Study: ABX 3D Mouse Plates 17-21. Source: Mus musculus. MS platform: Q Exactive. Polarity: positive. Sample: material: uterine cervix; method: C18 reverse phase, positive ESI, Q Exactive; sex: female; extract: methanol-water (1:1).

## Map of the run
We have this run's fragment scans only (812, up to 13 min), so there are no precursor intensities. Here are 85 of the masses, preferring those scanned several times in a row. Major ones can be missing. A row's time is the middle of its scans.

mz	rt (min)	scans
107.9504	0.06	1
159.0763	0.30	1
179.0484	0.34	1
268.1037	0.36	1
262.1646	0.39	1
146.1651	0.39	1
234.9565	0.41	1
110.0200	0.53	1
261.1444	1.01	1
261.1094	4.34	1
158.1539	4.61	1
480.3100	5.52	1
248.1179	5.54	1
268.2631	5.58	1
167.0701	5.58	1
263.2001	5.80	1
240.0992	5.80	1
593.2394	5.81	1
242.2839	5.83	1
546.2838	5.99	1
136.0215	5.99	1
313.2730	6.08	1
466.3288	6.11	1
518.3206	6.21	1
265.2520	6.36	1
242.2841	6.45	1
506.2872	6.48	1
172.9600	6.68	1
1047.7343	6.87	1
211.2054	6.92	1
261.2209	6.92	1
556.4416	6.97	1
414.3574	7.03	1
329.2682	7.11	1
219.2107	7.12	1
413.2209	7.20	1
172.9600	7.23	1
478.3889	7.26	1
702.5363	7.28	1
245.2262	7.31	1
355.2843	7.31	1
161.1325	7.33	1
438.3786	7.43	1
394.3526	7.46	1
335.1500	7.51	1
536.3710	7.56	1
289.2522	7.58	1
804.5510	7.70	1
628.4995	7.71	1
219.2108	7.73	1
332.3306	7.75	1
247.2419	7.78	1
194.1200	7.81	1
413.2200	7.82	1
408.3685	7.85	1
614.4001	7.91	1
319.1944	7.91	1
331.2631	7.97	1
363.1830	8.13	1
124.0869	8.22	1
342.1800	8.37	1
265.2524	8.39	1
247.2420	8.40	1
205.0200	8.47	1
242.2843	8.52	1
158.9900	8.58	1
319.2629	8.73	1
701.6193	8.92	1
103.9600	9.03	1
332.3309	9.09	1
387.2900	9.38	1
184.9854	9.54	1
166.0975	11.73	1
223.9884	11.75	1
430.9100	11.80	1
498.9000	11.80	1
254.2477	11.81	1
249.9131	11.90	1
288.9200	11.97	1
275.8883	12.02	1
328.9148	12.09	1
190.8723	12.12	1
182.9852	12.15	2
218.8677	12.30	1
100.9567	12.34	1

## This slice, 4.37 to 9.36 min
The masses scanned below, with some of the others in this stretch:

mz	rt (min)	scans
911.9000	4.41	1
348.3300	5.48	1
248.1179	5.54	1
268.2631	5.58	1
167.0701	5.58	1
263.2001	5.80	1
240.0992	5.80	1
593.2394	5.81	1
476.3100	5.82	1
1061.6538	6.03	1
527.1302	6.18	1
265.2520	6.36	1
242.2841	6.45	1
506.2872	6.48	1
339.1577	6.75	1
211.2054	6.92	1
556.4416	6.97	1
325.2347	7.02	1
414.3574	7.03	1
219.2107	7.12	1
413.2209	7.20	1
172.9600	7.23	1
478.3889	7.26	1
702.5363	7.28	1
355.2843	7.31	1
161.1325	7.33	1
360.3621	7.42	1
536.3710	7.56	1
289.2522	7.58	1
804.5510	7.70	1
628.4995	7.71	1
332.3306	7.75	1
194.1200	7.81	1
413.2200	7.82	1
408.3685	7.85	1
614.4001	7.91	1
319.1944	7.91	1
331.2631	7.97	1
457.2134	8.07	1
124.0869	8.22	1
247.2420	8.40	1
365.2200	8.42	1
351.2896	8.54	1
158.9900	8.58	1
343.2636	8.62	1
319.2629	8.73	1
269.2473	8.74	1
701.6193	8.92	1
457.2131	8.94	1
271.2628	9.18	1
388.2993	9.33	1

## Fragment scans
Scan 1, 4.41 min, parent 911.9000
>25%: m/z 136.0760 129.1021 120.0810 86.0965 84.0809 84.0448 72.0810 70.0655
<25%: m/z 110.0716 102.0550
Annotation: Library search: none. No confident formula. Fragments with one fitting formula: 129.1021 C6H13N2O+, 86.0965 C5H12N+, 84.0809 C5H10N+, 72.0810 C4H10N+, 70.0655 C4H8N+.

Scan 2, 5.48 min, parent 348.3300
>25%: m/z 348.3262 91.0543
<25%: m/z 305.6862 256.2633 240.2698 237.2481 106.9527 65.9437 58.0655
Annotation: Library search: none. No confident formula. Fragments with one fitting formula: 91.0543 C7H7+, 58.0655 C3H8N+.

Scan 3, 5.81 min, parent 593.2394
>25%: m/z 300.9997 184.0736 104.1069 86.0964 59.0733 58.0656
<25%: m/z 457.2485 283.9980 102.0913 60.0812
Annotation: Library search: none. No confident formula. Fragments with one fitting formula: 104.1069 C5H14NO+, 102.0913 C5H12NO+, 86.0964 C5H12N+, 60.0812 C3H10N+, 58.0656 C3H8N+.

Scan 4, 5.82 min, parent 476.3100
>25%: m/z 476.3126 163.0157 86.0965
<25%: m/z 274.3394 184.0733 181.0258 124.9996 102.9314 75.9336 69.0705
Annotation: Probably LPC O-14:0, C22H48NO6P, as [M+Na]+. Another ion of the same compound would help confirm this.

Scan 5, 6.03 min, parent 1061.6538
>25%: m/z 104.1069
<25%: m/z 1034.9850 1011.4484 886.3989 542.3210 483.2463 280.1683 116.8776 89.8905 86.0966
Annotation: Probably LPC 18:2, C26H50NO7P, as [2M+Na]+. Another ion of the same compound would help confirm this.

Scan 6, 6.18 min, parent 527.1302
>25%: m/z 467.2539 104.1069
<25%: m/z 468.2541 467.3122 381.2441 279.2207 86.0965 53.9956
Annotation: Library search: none. No confident formula. Fragments with one fitting formula: 104.1069 C5H14NO+, 86.0965 C5H12N+.

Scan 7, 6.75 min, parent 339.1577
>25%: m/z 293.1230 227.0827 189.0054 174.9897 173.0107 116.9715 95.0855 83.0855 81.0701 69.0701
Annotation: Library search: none. No confident formula. Fragments with one fitting formula: 95.0855 C7H11+, 83.0855 C6H11+, 81.0701 C6H9+, 69.0701 C5H9+.

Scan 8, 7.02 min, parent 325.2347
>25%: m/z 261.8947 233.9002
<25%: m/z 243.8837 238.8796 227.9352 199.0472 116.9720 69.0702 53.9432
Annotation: The ion is C17H34NaO4+. Another ion of the same compound would help confirm this. Much of the strong signal is not assigned to this ion.

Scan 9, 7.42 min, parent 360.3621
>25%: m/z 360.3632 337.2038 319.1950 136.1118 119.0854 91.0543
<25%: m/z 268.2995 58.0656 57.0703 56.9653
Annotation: Assigned ions: 268.2995 C18H38N+, 136.1118 C9H14N+, 119.0854 C9H11+, 91.0543 C7H7+, 58.0656 C3H8N+, 57.0703 C4H9+. [M]+ of C25H46N: Cetalkonium, CCCCCCCCCCCCCCCC[N+](C)(C)Cc1ccccc1, or an isomer much like it.

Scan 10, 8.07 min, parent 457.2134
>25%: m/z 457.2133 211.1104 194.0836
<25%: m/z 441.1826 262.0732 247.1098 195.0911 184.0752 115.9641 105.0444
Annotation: [M+H]+ of C29H24N6, probably Sudan Black B, CC1(C)Nc2cccc3c(N=Nc4ccc(N=Nc5ccccc5)c5ccccc45)ccc(c23)N1. Likely class: Quinolines and derivatives.
Ranked candidates for C29H24N6 [M+H]+: Sudan Black B, CC1(C)Nc2cccc3c(N=Nc4ccc(N=Nc5ccccc5)c5ccccc45)ccc(c23)N1 79%; CC1(C)Nc2cccc3ccc(N=Nc4ccc(N=Nc5ccccc5)c5ccccc45)c(c23)N1 3%; other 18%

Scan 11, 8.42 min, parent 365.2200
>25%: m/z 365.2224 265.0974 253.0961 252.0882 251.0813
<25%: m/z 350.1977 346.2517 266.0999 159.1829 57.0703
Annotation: Ion C23H29N2O2+, likely [M+H]+ of C23H28N2O2; structure open.
Ranked candidates for C23H28N2O2 [M+H]+: 1-(methylamino)-4-(octylamino)anthracene-9,10-dione, CCCCCCCCNc1ccc(NC)c2c1C(=O)c1ccccc1C2=O 47%; 1-(2-ethylhexylamino)-4-(methylamino)anthracene-9,10-dione, CCCCC(CC)CNc1ccc(NC)c2c1C(=O)c1ccccc1C2=O 18%; other 35%

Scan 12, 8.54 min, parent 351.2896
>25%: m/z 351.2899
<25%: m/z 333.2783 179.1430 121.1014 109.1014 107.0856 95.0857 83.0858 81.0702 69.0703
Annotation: The ion is C22H39O3+.

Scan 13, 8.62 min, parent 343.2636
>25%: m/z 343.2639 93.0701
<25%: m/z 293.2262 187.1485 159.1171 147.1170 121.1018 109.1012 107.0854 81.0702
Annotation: Ion formula probably C23H35O2+.

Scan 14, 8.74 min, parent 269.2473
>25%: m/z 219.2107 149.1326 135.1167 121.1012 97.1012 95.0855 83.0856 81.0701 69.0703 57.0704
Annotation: The ion is C17H33O2+.
Ranked candidates for C17H34O3 [M+H-H2O]+: methyl 7-hydroxyhexadecanoate, CCCCCCCCCC(O)CCCCCC(=O)OC 7%; methyl 10-hydroxyhexadecanoate, CCCCCCC(O)CCCCCCCCC(=O)OC 7%; methyl 8-hydroxyhexadecanoate, CCCCCCCCC(O)CCCCCCC(=O)OC 6%; methyl 6-hydroxyhexadecanoate, CCCCCCCCCCC(O)CCCCC(=O)OC 5%; methyl 9-hydroxyhexadecanoate, CCCCCCCC(O)CCCCCCCC(=O)OC 3%; other 72%

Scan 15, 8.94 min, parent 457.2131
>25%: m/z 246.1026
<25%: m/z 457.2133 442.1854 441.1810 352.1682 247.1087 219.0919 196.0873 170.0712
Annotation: Tentatively Sudan Black B, CC1(C)Nc2cccc3c(N=Nc4ccc(N=Nc5ccccc5)c5ccccc45)ccc(c23)N1 (C29H24N6, [M+H]+).
Ranked candidates for C29H24N6 [M+H]+: Sudan Black B, CC1(C)Nc2cccc3c(N=Nc4ccc(N=Nc5ccccc5)c5ccccc45)ccc(c23)N1 68%; CC1(C)Nc2cccc3ccc(N=Nc4ccc(N=Nc5ccccc5)c5ccccc45)c(c23)N1 8%; other 24%

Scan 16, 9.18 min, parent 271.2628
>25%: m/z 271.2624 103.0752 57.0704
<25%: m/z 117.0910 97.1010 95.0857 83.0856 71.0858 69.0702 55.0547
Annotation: Ion C17H35O2+, likely [M+H]+ of C17H34O2; structure open. Likely class: Fatty Acyls.

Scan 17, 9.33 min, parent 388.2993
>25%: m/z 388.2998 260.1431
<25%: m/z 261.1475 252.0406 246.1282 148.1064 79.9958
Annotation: The ion is C28H38N+.

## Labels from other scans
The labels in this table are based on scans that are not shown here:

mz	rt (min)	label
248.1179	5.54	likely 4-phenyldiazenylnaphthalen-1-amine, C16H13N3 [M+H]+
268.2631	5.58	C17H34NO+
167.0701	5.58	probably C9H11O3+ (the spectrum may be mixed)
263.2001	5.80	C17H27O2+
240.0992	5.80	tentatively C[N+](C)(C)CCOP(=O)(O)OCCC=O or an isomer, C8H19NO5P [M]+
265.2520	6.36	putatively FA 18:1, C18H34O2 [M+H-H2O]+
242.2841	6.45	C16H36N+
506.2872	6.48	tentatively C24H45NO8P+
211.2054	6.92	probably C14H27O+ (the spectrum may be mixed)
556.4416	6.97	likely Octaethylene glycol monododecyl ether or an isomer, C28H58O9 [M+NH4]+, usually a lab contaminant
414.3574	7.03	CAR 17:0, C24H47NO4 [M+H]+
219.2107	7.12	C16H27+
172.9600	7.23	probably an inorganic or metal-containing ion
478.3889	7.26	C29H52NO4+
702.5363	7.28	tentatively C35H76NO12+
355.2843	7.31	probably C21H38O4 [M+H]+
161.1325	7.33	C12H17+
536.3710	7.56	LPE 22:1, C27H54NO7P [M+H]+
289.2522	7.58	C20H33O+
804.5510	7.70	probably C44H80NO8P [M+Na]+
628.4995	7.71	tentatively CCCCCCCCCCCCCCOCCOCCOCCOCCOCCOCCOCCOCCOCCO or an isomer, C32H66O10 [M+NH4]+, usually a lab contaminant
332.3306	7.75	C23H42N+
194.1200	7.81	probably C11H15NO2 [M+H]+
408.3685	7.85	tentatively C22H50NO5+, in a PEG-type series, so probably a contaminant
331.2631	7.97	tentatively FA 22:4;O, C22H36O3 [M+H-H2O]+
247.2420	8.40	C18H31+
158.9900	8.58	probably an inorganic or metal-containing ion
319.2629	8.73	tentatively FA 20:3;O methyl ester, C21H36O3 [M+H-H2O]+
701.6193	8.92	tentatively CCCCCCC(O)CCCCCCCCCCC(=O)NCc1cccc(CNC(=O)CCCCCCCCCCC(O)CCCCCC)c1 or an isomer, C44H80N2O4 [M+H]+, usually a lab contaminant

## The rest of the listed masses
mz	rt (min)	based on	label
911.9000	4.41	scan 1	unknown
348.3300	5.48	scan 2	unknown
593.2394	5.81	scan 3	unknown
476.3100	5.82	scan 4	likely LPC O-14:0, C22H48NO6P [M+Na]+
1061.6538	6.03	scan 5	likely LPC 18:2, C26H50NO7P [2M+Na]+
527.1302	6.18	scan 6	unknown
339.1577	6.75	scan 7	unknown
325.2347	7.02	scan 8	probably C17H34NaO4+ (the spectrum may be mixed)
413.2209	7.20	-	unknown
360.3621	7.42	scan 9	likely Cetalkonium or an isomer, C25H46N [M]+, usually a lab contaminant
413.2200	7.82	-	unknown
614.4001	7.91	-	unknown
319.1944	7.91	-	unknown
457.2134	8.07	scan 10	likely Sudan Black B, C29H24N6 [M+H]+, usually a lab contaminant
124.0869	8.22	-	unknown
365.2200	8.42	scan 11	probably C23H28N2O2 [M+H]+
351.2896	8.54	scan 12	C22H39O3+
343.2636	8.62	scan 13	tentatively C23H35O2+
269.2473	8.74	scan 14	C17H33O2+
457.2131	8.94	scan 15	tentatively Sudan Black B, C29H24N6 [M+H]+, usually a lab contaminant
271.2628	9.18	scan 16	probably C17H34O2 [M+H]+
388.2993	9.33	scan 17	C28H38N+